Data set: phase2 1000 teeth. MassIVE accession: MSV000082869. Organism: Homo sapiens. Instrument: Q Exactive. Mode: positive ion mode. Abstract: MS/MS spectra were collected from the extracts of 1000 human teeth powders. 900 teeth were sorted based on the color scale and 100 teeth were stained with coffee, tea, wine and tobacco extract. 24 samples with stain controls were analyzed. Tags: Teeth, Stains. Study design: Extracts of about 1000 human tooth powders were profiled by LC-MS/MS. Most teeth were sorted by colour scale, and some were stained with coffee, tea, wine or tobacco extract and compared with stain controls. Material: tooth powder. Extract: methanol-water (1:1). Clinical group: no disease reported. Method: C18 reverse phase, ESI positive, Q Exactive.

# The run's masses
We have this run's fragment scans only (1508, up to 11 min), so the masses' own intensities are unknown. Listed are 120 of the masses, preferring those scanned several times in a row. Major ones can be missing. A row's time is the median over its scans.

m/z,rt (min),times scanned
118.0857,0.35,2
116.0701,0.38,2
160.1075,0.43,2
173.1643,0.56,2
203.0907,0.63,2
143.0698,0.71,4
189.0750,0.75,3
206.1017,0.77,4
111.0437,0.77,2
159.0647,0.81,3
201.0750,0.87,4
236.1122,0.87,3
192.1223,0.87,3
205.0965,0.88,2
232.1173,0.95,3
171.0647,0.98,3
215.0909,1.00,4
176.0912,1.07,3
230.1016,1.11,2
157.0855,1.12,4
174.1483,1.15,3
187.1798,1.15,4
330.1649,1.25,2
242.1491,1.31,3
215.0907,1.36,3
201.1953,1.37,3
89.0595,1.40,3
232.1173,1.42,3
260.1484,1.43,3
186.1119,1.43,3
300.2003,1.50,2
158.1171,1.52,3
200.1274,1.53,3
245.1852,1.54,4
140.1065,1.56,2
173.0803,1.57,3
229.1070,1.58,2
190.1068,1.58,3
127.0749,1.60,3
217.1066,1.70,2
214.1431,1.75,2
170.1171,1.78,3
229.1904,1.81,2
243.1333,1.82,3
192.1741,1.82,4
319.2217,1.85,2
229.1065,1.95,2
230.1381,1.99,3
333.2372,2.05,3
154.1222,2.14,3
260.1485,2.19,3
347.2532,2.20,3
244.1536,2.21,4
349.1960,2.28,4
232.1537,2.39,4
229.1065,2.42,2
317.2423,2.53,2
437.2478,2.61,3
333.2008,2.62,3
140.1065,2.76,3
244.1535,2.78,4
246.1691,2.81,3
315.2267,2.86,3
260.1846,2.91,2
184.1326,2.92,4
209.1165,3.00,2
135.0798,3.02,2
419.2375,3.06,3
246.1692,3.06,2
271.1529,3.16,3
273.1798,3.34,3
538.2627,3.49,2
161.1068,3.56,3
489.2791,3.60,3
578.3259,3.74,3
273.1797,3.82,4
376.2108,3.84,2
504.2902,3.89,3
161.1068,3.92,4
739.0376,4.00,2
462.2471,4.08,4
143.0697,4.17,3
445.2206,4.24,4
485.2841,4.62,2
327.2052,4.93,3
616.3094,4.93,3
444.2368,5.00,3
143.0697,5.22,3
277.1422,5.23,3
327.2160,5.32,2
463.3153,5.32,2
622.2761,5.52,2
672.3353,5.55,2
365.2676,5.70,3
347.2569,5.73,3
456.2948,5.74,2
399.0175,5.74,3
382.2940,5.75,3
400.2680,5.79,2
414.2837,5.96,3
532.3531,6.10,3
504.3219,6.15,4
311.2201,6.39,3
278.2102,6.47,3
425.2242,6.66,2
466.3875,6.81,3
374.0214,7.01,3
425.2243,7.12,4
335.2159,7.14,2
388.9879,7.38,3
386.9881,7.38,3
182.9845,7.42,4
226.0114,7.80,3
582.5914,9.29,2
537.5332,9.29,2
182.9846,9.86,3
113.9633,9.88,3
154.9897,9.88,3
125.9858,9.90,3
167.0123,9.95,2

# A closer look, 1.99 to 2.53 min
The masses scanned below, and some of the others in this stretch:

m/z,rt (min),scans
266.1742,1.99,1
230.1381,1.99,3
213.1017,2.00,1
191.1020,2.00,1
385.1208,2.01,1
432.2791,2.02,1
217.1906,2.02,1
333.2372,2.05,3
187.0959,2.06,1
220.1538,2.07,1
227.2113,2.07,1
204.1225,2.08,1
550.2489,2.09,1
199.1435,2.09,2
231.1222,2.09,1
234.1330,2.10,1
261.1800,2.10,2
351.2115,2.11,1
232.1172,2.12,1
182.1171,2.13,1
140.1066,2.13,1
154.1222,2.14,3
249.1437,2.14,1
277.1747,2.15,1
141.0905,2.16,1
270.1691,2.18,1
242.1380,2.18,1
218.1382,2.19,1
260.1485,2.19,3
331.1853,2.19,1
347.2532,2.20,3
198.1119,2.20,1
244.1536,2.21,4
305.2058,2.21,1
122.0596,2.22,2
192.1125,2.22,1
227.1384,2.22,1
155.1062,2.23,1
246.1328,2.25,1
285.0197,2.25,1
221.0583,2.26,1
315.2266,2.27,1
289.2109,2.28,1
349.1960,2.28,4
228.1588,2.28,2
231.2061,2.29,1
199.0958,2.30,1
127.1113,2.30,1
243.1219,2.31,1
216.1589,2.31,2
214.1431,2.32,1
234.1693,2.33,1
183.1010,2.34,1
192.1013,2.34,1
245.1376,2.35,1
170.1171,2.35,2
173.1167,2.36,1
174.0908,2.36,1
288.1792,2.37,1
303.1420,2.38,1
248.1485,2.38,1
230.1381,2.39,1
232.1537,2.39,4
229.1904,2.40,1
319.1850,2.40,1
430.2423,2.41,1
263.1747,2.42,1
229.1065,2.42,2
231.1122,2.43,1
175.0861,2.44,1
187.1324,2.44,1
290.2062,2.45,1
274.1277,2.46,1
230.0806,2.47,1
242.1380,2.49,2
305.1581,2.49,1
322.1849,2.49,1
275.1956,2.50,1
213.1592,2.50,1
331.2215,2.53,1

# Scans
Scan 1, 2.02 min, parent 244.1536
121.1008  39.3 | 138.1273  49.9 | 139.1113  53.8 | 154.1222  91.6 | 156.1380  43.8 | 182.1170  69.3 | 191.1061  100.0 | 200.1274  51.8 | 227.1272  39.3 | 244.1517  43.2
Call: Composition C12H22NO4+; not identified further.
Peaks: m/z 121.1008 C9H13+ | m/z 138.1273 C9H16N+ | m/z 139.1113 C9H15O+ | m/z 154.1222 C9H16NO+ (loss of C3H6O3) | m/z 156.1380 C9H18NO+ (loss of C3H4O3) | m/z 182.1170 C10H16NO2+ (loss of C2H6O2) | m/z 191.1061 C12H15O2+ (loss of 2 H2O + NH3) | m/z 200.1274 C10H18NO3+ (loss of C2H4O) | m/z 227.1272 C12H19O4+ (loss of NH3) | m/z 244.1517 C12H22NO4+ precursor

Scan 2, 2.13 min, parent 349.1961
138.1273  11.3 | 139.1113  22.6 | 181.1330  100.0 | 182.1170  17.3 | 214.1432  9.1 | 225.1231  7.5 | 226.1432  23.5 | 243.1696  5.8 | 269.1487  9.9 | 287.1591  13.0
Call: Ion formula probably C15H29N2O7+. Another ion of the same compound would help confirm this.
Peaks: m/z 138.1273 C9H16N+ | m/z 139.1113 C9H15O+ | m/z 181.1330 C10H17N2O+ | m/z 182.1170 C10H16NO2+ | m/z 214.1432 C11H20NO3+ | m/z 226.1432 C12H20NO3+ | m/z 243.1696 C12H23N2O3+ | m/z 269.1487 C13H21N2O4+ | m/z 287.1591 C13H23N2O5+ (loss of C2H6O2)

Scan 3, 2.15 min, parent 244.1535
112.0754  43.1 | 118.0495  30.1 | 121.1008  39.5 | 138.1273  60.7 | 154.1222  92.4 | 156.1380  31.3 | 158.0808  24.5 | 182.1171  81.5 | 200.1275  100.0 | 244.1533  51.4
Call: Composition C12H22NO4+; not identified further.
Peaks: m/z 112.0754 C6H10NO+ | m/z 118.0495 C4H8NO3+ | m/z 121.1008 C9H13+ | m/z 138.1273 C9H16N+ | m/z 154.1222 C9H16NO+ (loss of C3H6O3) | m/z 156.1380 C9H18NO+ (loss of C3H4O3) | m/z 158.0808 C7H12NO3+ (loss of C5H10O) | m/z 182.1171 C10H16NO2+ (loss of C2H6O2) | m/z 200.1275 C10H18NO3+ (loss of C2H4O) | m/z 244.1533 C12H22NO4+ precursor

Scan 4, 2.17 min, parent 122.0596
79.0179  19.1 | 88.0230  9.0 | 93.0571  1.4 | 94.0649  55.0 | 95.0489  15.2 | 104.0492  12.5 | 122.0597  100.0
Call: Composition C7H8NO+; not identified further.
Peaks: m/z 79.0179 C5H3O+ (loss of C2H5N) | m/z 94.0649 C6H8N+ (loss of CO) | m/z 95.0489 C6H7O+ (loss of HCN) | m/z 104.0492 C7H6N+ (loss of H2O) | m/z 122.0597 C7H8NO+ precursor

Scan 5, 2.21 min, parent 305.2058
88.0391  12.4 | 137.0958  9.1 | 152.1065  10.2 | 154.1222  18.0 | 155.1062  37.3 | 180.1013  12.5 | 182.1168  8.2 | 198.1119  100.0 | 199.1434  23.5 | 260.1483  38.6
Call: Ion formula probably C14H29N2O5+.
Structure candidates for C14H28N2O5 [M+H]+, most likely first: 15% N-ethyl-N,N',N'-tris(2-hydroxyethyl)hexanediamide, CCN(CCO)C(=O)CCCCC(=O)N(CCO)CCO (in silico) | 85% none of these
Peaks: m/z 88.0391 C3H6NO2+ | m/z 137.0958 C9H13O+ | m/z 152.1065 C9H14NO+ | m/z 154.1222 C9H16NO+ | m/z 155.1062 C9H15O2+ | m/z 199.1434 C10H19N2O2+ | m/z 260.1483 C12H22NO5+ (loss of C2H7N)

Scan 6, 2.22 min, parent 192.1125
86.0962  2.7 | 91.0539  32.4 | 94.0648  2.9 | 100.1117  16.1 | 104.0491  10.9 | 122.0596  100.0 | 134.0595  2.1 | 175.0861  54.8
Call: Composition C10H14N3O+; not identified further.
Peaks: m/z 91.0539 C7H7+ | m/z 104.0491 C7H6N+ (loss of C3H8N2O) | m/z 122.0596 C7H8NO+ (loss of C3H6N2) | m/z 175.0861 C10H11N2O+ (loss of NH3)

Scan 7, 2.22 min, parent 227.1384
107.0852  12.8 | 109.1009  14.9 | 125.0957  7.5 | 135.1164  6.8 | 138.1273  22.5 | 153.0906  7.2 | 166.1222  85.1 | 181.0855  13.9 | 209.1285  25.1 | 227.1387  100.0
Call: Ion C11H19N2O3+, likely [M+H]+ of C11H18N2O3; structure open.
Structure candidates for C11H18N2O3 [M+H]+, most likely first: 39% Amobarbital, CCC1(CCC(C)C)C(=O)N=C(O)NC1=O | 13% CCCCCC1NC(=O)NC(C)=C1C(=O)O | 48% none of these
Peaks: m/z 107.0852 C8H11+ | m/z 109.1009 C8H13+ | m/z 125.0957 C8H13O+ | m/z 135.1164 C10H15+ (loss of CH4N2O3) | m/z 138.1273 C9H16N+ (loss of C2H3NO3) | m/z 153.0906 C9H13O2+ (loss of C2H6N2O) | m/z 166.1222 C10H16NO+ (loss of CH3NO2) | m/z 181.0855 C10H13O3+ (loss of CH6N2) | m/z 209.1285 C11H17N2O2+ (loss of H2O) | m/z 227.1387 C11H19N2O3+ precursor

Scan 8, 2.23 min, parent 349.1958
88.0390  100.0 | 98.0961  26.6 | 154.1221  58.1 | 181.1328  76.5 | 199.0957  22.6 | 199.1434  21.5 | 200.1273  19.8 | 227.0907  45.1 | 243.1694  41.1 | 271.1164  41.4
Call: Ion formula probably C15H29N2O7+. Another ion of the same compound would help confirm this.
Peaks: m/z 88.0390 C3H6NO2+ | m/z 98.0961 C6H12N+ | m/z 154.1221 C9H16NO+ | m/z 181.1328 C10H17N2O+ | m/z 199.0957 C10H15O4+ | m/z 199.1434 C10H19N2O2+ | m/z 200.1273 C10H18NO3+ | m/z 243.1694 C12H23N2O3+ | m/z 271.1164 C13H19O6+

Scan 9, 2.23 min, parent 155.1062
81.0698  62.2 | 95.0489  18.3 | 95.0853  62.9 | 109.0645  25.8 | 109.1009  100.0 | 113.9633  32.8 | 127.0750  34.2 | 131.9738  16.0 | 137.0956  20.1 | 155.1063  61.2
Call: Composition C9H15O2+; not identified further.
Peaks: m/z 81.0698 C6H9+ (loss of C3H6O2) | m/z 95.0489 C6H7O+ (loss of C3H8O) | m/z 95.0853 C7H11+ (loss of C2H4O2) | m/z 109.0645 C7H9O+ (loss of C2H6O) | m/z 109.1009 C8H13+ (loss of CH2O2) | m/z 127.0750 C7H11O2+ (loss of C2H4) | m/z 137.0956 C9H13O+ (loss of H2O) | m/z 155.1063 C9H15O2+ precursor

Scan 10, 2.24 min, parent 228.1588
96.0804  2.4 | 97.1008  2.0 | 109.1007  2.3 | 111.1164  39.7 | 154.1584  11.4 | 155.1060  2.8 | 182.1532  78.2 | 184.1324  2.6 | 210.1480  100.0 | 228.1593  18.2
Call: Ion C12H22NO3+, likely [M+H]+ of C12H21NO3; structure open.
Structure candidates for C12H21NO3 [M+H]+, most likely first: 20% CCNC(=O)C1CCC(C)(C(=O)O)C1(C)C | 18% CN(C)C(=O)C1CCC(C)(C(=O)O)C1(C)C | 62% none of these
Peaks: m/z 111.1164 C8H15+ | m/z 154.1584 C10H20N+ (loss of C2H2O3) | m/z 182.1532 C11H20NO+ (loss of CH2O2) | m/z 210.1480 C12H20NO2+ (loss of H2O) | m/z 228.1593 C12H22NO3+ precursor

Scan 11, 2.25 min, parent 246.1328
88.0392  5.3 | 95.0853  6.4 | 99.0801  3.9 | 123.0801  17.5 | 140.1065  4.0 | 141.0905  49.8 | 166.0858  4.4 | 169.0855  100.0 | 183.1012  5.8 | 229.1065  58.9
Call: Ion C11H20NO5+, likely [M+NH4]+ of C11H16O5; structure open.
Peaks: m/z 95.0853 C7H11+ | m/z 123.0801 C8H11O+ | m/z 141.0905 C8H13O2+ | m/z 166.0858 C9H12NO2+ | m/z 169.0855 C9H13O3+ (loss of C2H7NO2) | m/z 183.1012 C10H15O3+ (loss of CH5NO2) | m/z 229.1065 C11H17O5+ (loss of NH3)

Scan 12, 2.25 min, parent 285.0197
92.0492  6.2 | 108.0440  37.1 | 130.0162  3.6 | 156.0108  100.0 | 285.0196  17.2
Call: Level 2: Sulfachloropyridazine | C10H9ClN4O2S | [M+H]+ | Nc1ccc(S(=O)(=O)Nc2ccc(Cl)nn2)cc1. Class: Benzenoids > Benzene and substituted derivatives.
Peaks: m/z 92.0492 C6H6N+ from *c1ccc(N)cc1 | m/z 108.0440 C6H6NO+ | m/z 130.0162 C4H5ClN3+ from *Nc1ccc(Cl)nn1 | m/z 156.0108 C6H6NO2S+ from *S(=O)(=O)c1ccc(N)cc1 | m/z 285.0196 C10H10ClN4O2S+ precursor

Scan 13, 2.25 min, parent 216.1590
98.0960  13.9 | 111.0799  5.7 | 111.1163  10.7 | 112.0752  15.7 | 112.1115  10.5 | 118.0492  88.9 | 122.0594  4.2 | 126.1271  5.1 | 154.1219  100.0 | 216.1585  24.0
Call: Ion C11H22NO3+, likely [M+H]+ of C11H21NO3; structure open.
Peaks: m/z 98.0960 C6H12N+ | m/z 111.0799 C7H11O+ | m/z 111.1163 C8H15+ | m/z 112.0752 C6H10NO+ | m/z 112.1115 C7H14N+ | m/z 118.0492 C4H8NO3+ (loss of C7H14) | m/z 126.1271 C8H16N+ (loss of C3H6O3) | m/z 154.1219 C9H16NO+ (loss of C2H6O2) | m/z 216.1585 C11H22NO3+ precursor

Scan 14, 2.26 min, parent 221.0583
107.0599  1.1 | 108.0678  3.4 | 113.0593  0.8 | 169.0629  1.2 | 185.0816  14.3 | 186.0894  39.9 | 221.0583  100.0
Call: Ion C10H10ClN4+, likely [M+H]+ of C10H9ClN4; structure open.
Structure candidates for C10H9ClN4 [M+H]+, most likely first: 23% 4-N-(6-chloropyridazin-3-yl)benzene-1,4-diamine, Nc1ccc(Nc2ccc(Cl)nn2)cc1 | 4% 4-N-(5-chloropyrimidin-2-yl)benzene-1,4-diamine, Nc1ccc(Nc2ncc(Cl)cn2)cc1 | 3% Nc1ccc(Nc2nccc(Cl)n2)cc1 (in silico) | 70% none of these
Peaks: m/z 185.0816 C10H9N4+ (loss of HCl) | m/z 186.0894 C10H10N4+• | m/z 221.0583 C10H10ClN4+ precursor

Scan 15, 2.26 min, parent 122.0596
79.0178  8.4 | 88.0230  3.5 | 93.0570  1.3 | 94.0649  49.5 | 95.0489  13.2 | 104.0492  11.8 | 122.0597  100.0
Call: Composition C7H8NO+; not identified further. Likely class: Benzene and substituted derivatives.
Peaks: m/z 79.0178 C5H3O+ (loss of C2H5N) | m/z 94.0649 C6H8N+ (loss of CO) | m/z 95.0489 C6H7O+ (loss of HCN) | m/z 104.0492 C7H6N+ (loss of H2O) | m/z 122.0597 C7H8NO+ precursor

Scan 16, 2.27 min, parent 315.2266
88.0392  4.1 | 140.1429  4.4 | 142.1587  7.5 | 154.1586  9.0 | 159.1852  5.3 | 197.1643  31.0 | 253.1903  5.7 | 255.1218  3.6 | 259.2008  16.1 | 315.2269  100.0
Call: Composition C16H31N2O4+; not identified further.
Peaks: m/z 88.0392 C3H6NO2+ | m/z 140.1429 C9H18N+ | m/z 142.1587 C9H20N+ | m/z 154.1586 C10H20N+ | m/z 159.1852 C9H23N2+ | m/z 197.1643 C11H21N2O+ | m/z 253.1903 C14H25N2O2+ (loss of C2H6O2) | m/z 259.2008 C13H27N2O3+ (loss of C3H4O) | m/z 315.2269 C16H31N2O4+ precursor

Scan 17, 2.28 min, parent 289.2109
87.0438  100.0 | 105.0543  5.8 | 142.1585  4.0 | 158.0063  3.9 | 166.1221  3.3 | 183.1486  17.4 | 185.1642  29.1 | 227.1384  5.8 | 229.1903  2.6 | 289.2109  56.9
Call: Ion C14H29N2O4+, likely [M+H]+ of C14H28N2O4; structure open. Likely class: Carboxylic acids and derivatives.
Structure candidates for C14H28N2O4 [M+H]+, most likely first: 16% CC(=O)OCCOC(=O)NCCCCCCCCCN (in silico) | 84% none of these
Peaks: m/z 87.0438 C4H7O2+ | m/z 105.0543 C4H9O3+ | m/z 142.1585 C9H20N+ | m/z 183.1486 C10H19N2O+ | m/z 185.1642 C10H21N2O+ | m/z 227.1384 C11H19N2O3+ | m/z 289.2109 C14H29N2O4+ precursor

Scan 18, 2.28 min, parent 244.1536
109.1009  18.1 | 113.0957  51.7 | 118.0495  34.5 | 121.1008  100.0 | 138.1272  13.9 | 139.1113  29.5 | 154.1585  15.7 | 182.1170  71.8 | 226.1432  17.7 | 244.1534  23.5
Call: Composition C12H22NO4+; not identified further.
Peaks: m/z 109.1009 C8H13+ | m/z 113.0957 C7H13O+ | m/z 118.0495 C4H8NO3+ | m/z 121.1008 C9H13+ | m/z 138.1272 C9H16N+ | m/z 139.1113 C9H15O+ | m/z 154.1585 C10H20N+ (loss of C2H2O4) | m/z 182.1170 C10H16NO2+ (loss of C2H6O2) | m/z 226.1432 C12H20NO3+ (loss of H2O) | m/z 244.1534 C12H22NO4+ precursor

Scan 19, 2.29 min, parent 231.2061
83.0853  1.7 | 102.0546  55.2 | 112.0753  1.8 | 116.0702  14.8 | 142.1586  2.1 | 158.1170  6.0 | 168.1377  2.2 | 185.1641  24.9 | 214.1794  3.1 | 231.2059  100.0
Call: Composition C12H27N2O2+; not identified further.
Peaks: m/z 102.0546 C4H8NO2+ | m/z 116.0702 C5H10NO2+ | m/z 158.1170 C8H16NO2+ (loss of C4H11N) | m/z 185.1641 C10H21N2O+ (loss of C2H6O) | m/z 214.1794 C12H24NO2+ (loss of NH3) | m/z 231.2059 C12H27N2O2+ precursor

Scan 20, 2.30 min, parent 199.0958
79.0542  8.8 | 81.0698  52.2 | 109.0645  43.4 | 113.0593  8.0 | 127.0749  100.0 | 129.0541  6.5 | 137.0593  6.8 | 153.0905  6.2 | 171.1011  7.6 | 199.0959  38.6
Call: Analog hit: 3,4-dimethoxy-5-hydroxybenzaldehyde | COC(=CO)C(=CCC=O)OC | [M+H]+ | delta +26.0157 | +C2H2. Ion C10H15O4+, neutral C10H14O4. The formula is firmer than the structure.
Peaks: m/z 81.0698 C6H9+ | m/z 109.0645 C7H9O+ (loss of C3H6O3) | m/z 113.0593 C6H9O2+ (loss of C4H6O2) | m/z 127.0749 C7H11O2+ (loss of C3H4O2) | m/z 137.0593 C8H9O2+ (loss of C2H6O2) | m/z 199.0959 C10H15O4+ precursor

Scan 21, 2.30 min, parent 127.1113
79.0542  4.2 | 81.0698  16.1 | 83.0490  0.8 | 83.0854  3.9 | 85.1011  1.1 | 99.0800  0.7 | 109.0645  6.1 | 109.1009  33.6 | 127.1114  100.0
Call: Composition C8H15O+; not identified further.
Peaks: m/z 79.0542 C6H7+ | m/z 81.0698 C6H9+ (loss of C2H6O) | m/z 83.0854 C6H11+ (loss of C2H4O) | m/z 109.1009 C8H13+ (loss of H2O) | m/z 127.1114 C8H15O+ precursor

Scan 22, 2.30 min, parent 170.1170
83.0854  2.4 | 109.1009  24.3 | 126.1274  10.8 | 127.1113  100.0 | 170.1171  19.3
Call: Ion C9H16NO2+, likely [M+H]+ of C9H15NO2; structure open.
Structure candidates for C9H15NO2 [M+H]+, most likely first: 15% [(1R)-1-(oxan-2-yl)propyl] cyanate, CCC(OC#N)C1CCCCO1 | 6% CC1OC(=O)NC2CCCCC21 | 79% none of these
Peaks: m/z 109.1009 C8H13+ (loss of CH3NO2) | m/z 126.1274 C8H16N+ (loss of CO2) | m/z 127.1113 C8H15O+ (loss of HNCO) | m/z 170.1171 C9H16NO2+ precursor

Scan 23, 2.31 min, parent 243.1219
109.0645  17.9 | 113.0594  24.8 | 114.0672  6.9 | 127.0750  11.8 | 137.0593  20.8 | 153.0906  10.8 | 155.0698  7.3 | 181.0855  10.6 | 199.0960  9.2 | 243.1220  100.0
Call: Ion formula probably C12H19O5+.
Peaks: m/z 109.0645 C7H9O+ | m/z 113.0594 C6H9O2+ | m/z 127.0750 C7H11O2+ | m/z 137.0593 C8H9O2+ | m/z 153.0906 C9H13O2+ (loss of C3H6O3) | m/z 155.0698 C8H11O3+ (loss of C4H8O2) | m/z 181.0855 C10H13O3+ (loss of C2H6O2) | m/z 199.0960 C10H15O4+ (loss of C2H4O) | m/z 243.1220 C12H19O5+ precursor

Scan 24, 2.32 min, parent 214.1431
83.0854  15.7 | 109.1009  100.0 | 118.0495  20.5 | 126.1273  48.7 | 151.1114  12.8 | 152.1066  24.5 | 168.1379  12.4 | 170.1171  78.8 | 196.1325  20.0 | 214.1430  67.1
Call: Composition C11H20NO3+; not identified further. Likely class: Carboxylic acids and derivatives.
Peaks: m/z 83.0854 C6H11+ | m/z 109.1009 C8H13+ | m/z 118.0495 C4H8NO3+ (loss of C7H12) | m/z 126.1273 C8H16N+ (loss of C3H4O3) | m/z 151.1114 C10H15O+ (loss of CH5NO2) | m/z 152.1066 C9H14NO+ (loss of C2H6O2) | m/z 168.1379 C10H18NO+ (loss of CH2O2) | m/z 170.1171 C9H16NO2+ (loss of C2H4O) | m/z 196.1325 C11H18NO2+ (loss of H2O) | m/z 214.1430 C11H20NO3+ precursor

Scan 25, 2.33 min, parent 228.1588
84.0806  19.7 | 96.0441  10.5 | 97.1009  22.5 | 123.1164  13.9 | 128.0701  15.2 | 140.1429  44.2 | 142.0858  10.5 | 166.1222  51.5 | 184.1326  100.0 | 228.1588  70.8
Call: Composition C12H22NO3+; not identified further.
Peaks: m/z 84.0806 C5H10N+ | m/z 96.0441 C5H6NO+ | m/z 97.1009 C7H13+ | m/z 123.1164 C9H15+ | m/z 128.0701 C6H10NO2+ | m/z 140.1429 C9H18N+ (loss of C3H4O3) | m/z 142.0858 C7H12NO2+ (loss of C5H10O) | m/z 166.1222 C10H16NO+ (loss of C2H6O2) | m/z 184.1326 C10H18NO2+ (loss of C2H4O) | m/z 228.1588 C12H22NO3+ precursor

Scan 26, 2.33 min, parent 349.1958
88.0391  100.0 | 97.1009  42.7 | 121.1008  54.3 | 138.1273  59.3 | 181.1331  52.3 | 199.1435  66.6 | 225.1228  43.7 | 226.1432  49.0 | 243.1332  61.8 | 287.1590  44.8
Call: Ion C15H29N2O7+; neutral C15H28N2O7, RDBE 3; structure open.
Peaks: m/z 88.0391 C3H6NO2+ | m/z 97.1009 C7H13+ | m/z 121.1008 C9H13+ | m/z 138.1273 C9H16N+ | m/z 181.1331 C10H17N2O+ | m/z 199.1435 C10H19N2O2+ | m/z 226.1432 C12H20NO3+ | m/z 243.1332 C11H19N2O4+ | m/z 287.1590 C13H23N2O5+ (loss of C2H6O2)

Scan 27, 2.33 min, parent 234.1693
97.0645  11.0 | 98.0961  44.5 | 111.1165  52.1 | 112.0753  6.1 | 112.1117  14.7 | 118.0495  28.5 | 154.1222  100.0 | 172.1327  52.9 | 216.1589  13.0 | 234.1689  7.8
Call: Composition C11H24NO4+; not identified further. Likely class: Carboxylic acids and derivatives.
Peaks: m/z 97.0645 C6H9O+ | m/z 98.0961 C6H12N+ | m/z 111.1165 C8H15+ | m/z 112.0753 C6H10NO+ | m/z 112.1117 C7H14N+ | m/z 118.0495 C4H8NO3+ | m/z 154.1222 C9H16NO+ | m/z 172.1327 C9H18NO2+ (loss of C2H6O2) | m/z 216.1589 C11H22NO3+ (loss of H2O) | m/z 234.1689 C11H24NO4+ precursor

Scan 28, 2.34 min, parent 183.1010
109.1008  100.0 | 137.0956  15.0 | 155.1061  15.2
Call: Composition C10H15O3+; not identified further.
Peaks: m/z 109.1008 C8H13+ (loss of C2H2O3) | m/z 137.0956 C9H13O+ (loss of CH2O2) | m/z 155.1061 C9H15O2+ (loss of CO)

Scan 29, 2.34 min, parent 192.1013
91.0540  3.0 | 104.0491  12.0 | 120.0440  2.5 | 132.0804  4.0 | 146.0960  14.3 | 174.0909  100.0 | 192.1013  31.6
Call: Composition C11H14NO2+; not identified further.
Peaks: m/z 104.0491 C7H6N+ (loss of C4H8O2) | m/z 132.0804 C9H10N+ (loss of C2H4O2) | m/z 146.0960 C10H12N+ (loss of CH2O2) | m/z 174.0909 C11H12NO+ (loss of H2O) | m/z 192.1013 C11H14NO2+ precursor

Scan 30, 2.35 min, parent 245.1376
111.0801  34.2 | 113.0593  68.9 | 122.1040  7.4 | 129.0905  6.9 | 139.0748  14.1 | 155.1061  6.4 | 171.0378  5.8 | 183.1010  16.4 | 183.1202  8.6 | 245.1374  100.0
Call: Composition C12H21O5+; not identified further. This scan alone may not settle the call.
Peaks: m/z 111.0801 C7H11O+ | m/z 113.0593 C6H9O2+ | m/z 129.0905 C7H13O2+ | m/z 139.0748 C8H11O2+ | m/z 155.1061 C9H15O2+ (loss of C3H6O3) | m/z 183.1010 C10H15O3+ (loss of C2H6O2) | m/z 245.1374 C12H21O5+ precursor

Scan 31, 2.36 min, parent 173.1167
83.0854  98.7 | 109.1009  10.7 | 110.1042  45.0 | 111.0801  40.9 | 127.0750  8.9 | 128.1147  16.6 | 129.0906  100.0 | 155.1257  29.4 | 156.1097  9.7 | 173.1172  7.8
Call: Composition C9H17O3+; not identified further.
Peaks: m/z 83.0854 C6H11+ (loss of C3H6O3) | m/z 109.1009 C8H13+ (loss of CH2O2 + H2O) | m/z 111.0801 C7H11O+ (loss of C2H6O2) | m/z 127.0750 C7H11O2+ (loss of C2H6O) | m/z 129.0906 C7H13O2+ (loss of C2H4O) | m/z 173.1172 C9H17O3+ precursor

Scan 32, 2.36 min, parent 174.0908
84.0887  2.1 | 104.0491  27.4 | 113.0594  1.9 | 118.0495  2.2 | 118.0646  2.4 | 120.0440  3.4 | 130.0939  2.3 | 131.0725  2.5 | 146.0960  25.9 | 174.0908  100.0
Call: Composition C11H12NO+; not identified further.
Peaks: m/z 104.0491 C7H6N+ (loss of C4H6O) | m/z 118.0646 C8H8N+ (loss of C3H4O) | m/z 120.0440 C7H6NO+ (loss of C4H6) | m/z 146.0960 C10H12N+ (loss of CO) | m/z 174.0908 C11H12NO+ precursor

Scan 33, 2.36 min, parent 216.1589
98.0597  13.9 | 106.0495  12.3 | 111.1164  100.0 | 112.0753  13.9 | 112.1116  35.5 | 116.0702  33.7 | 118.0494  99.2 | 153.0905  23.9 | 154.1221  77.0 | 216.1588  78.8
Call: Ion C11H22NO3+, likely [M+H]+ of C11H21NO3; structure open.
Peaks: m/z 98.0597 C5H8NO+ | m/z 106.0495 C3H8NO3+ | m/z 111.1164 C8H15+ | m/z 112.0753 C6H10NO+ | m/z 112.1116 C7H14N+ | m/z 116.0702 C5H10NO2+ | m/z 118.0494 C4H8NO3+ (loss of C7H14) | m/z 153.0905 C9H13O2+ | m/z 154.1221 C9H16NO+ (loss of C2H6O2) | m/z 216.1588 C11H22NO3+ precursor

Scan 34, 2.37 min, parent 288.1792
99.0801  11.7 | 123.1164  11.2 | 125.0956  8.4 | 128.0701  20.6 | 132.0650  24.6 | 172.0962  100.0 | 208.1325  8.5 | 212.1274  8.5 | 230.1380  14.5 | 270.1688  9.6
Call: Ion C14H26NO5+, likely [M+H]+ of C14H25NO5; structure open.
Peaks: m/z 99.0801 C6H11O+ | m/z 123.1164 C9H15+ | m/z 125.0956 C8H13O+ | m/z 128.0701 C6H10NO2+ | m/z 132.0650 C5H10NO3+ | m/z 172.0962 C8H14NO3+ | m/z 208.1325 C12H18NO2+ | m/z 212.1274 C11H18NO3+ (loss of C3H8O2) | m/z 230.1380 C11H20NO4+ (loss of C3H6O) | m/z 270.1688 C14H24NO4+ (loss of H2O)

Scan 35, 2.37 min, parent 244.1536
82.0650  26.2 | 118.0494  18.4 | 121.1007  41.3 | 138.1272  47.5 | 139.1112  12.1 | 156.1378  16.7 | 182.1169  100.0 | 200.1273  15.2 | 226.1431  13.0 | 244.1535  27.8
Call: Composition C12H22NO4+; not identified further.
Peaks: m/z 82.0650 C5H8N+ | m/z 118.0494 C4H8NO3+ | m/z 121.1007 C9H13+ | m/z 138.1272 C9H16N+ | m/z 139.1112 C9H15O+ | m/z 156.1378 C9H18NO+ (loss of C3H4O3) | m/z 182.1169 C10H16NO2+ (loss of C2H6O2) | m/z 200.1273 C10H18NO3+ (loss of C2H4O) | m/z 226.1431 C12H20NO3+ (loss of H2O) | m/z 244.1535 C12H22NO4+ precursor

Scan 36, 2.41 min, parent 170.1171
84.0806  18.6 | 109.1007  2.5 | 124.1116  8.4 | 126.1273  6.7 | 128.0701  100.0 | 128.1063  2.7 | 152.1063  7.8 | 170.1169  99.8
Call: Composition C9H16NO2+; not identified further.
Peaks: m/z 84.0806 C5H10N+ (loss of C4H6O2) | m/z 124.1116 C8H14N+ (loss of CH2O2) | m/z 126.1273 C8H16N+ (loss of CO2) | m/z 128.0701 C6H10NO2+ (loss of C3H6) | m/z 152.1063 C9H14NO+ (loss of H2O) | m/z 170.1169 C9H16NO2+ precursor

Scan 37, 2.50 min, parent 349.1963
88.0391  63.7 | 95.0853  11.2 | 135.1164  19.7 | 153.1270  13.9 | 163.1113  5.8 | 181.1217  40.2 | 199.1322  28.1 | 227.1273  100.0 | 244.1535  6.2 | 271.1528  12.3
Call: Candidate ion formulas, none certain: C15H29N2O7+, score 0.74. If C15H29N2O7+: fragments: 271.1528 C14H23O5+, 244.1535 C12H22NO4+, 227.1273 C12H19O4+, 199.1322 C11H19O3+, 181.1217 C11H17O2+, 163.1113 C11H15O+, 153.1270 C10H17O+, 135.1164 C10H15+, 95.0853 C7H11+, 88.0391 C3H6NO2+. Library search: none.

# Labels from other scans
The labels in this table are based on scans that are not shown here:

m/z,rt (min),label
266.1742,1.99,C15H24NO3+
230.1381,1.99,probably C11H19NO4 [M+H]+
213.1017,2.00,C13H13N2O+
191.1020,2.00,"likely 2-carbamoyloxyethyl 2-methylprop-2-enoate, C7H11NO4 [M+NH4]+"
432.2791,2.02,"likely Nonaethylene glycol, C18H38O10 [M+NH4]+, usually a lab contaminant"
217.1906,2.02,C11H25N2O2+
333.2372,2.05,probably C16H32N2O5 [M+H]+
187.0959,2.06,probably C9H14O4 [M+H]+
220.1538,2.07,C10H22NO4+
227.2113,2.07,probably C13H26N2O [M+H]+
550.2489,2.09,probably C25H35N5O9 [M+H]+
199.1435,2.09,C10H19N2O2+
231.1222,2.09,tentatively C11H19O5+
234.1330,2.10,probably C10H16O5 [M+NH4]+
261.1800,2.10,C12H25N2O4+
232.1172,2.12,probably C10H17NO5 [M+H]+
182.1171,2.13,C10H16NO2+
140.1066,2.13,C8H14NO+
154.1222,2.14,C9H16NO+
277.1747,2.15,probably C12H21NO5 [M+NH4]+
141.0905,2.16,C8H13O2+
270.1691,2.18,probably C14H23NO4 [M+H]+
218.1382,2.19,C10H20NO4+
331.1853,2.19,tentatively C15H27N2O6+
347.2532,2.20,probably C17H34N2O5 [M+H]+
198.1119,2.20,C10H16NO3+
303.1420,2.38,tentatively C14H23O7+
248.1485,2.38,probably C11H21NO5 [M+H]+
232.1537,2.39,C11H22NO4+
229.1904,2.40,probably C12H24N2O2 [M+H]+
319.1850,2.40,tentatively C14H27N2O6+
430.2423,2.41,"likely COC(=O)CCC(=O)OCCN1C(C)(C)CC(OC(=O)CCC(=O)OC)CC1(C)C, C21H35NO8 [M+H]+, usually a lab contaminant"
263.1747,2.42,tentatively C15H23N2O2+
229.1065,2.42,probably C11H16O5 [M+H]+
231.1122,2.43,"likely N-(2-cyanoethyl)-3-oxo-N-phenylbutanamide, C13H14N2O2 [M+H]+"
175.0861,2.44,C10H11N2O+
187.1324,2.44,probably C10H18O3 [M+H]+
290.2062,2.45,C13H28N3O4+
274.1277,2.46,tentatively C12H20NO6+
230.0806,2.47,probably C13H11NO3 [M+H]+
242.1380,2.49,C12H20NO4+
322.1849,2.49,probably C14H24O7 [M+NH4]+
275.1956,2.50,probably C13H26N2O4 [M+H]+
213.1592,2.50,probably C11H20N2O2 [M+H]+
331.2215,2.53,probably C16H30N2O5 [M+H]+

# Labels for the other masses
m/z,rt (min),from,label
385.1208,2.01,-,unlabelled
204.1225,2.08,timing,probably [M+NH4]+ of the molecule that gives 187.0959 (C9H14O4)
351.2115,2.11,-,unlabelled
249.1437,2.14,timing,probably [M+NH4]+ of the molecule that gives 232.1172 (C10H17NO5)
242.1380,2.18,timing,probably [M+H-H2O]+ of the molecule that gives 277.1747 (C12H21NO5)
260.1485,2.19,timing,probably [M+H]+ of the molecule that gives 277.1747 (C12H21NO5)
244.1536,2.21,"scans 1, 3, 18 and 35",C12H22NO4+
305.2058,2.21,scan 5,tentatively C14H29N2O5+
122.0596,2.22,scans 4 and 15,C7H8NO+
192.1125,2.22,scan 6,C10H14N3O+
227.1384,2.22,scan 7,probably C11H18N2O3 [M+H]+
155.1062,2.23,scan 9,C9H15O2+
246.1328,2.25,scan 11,probably C11H16O5 [M+NH4]+
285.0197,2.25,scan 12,"putatively Sulfachloropyridazine, C10H9ClN4O2S [M+H]+, often an added standard"
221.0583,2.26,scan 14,probably C10H9ClN4 [M+H]+
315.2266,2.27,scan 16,C16H31N2O4+
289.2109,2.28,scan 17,probably C14H28N2O4 [M+H]+
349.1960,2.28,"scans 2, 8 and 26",tentatively C15H29N2O7+
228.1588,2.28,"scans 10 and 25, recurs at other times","probably C12H21NO3 [M+H]+ (perhaps background, or a peak's tail)"
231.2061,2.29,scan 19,C12H27N2O2+
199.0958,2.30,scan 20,probably C10H14O4 [M+H]+
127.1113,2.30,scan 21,C8H15O+
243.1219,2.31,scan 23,tentatively C12H19O5+
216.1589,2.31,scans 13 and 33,probably C11H21NO3 [M+H]+
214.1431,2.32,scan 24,C11H20NO3+
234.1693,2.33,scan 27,C11H24NO4+
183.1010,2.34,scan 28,C10H15O3+
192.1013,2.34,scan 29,C11H14NO2+
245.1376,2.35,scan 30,probably C12H21O5+
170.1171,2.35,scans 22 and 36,probably C9H15NO2 [M+H]+
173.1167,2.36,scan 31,C9H17O3+
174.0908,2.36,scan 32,C11H12NO+
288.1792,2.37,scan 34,probably C14H25NO5 [M+H]+
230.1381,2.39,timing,probably [M+H-H2O]+ of the molecule that gives 248.1485 (C11H21NO5)
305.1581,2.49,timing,probably [M+H]+ of the molecule that gives 322.1849 (C14H24O7)

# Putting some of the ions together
- At 2.06 min, 2 masses probably come from one molecule, C9H14O4: 187.0959 [M+H]+ and 204.1225 [M+NH4]+.
- At 2.12 min, 2 masses probably come from one molecule, C10H17NO5: 232.1172 [M+H]+ and 249.1437 [M+NH4]+.
- At 2.15 min, 3 masses probably come from one molecule, C12H21NO5: 277.1747 [M+NH4]+, 260.1485 [M+H]+ and 242.1380 [M+H-H2O]+.
- At 2.38 min, 2 masses probably come from one molecule, C11H21NO5: 248.1485 [M+H]+ and 230.1381 [M+H-H2O]+.
- At 2.49 min, 2 masses probably come from one molecule, C14H24O7: 322.1849 [M+NH4]+ and 305.1581 [M+H]+.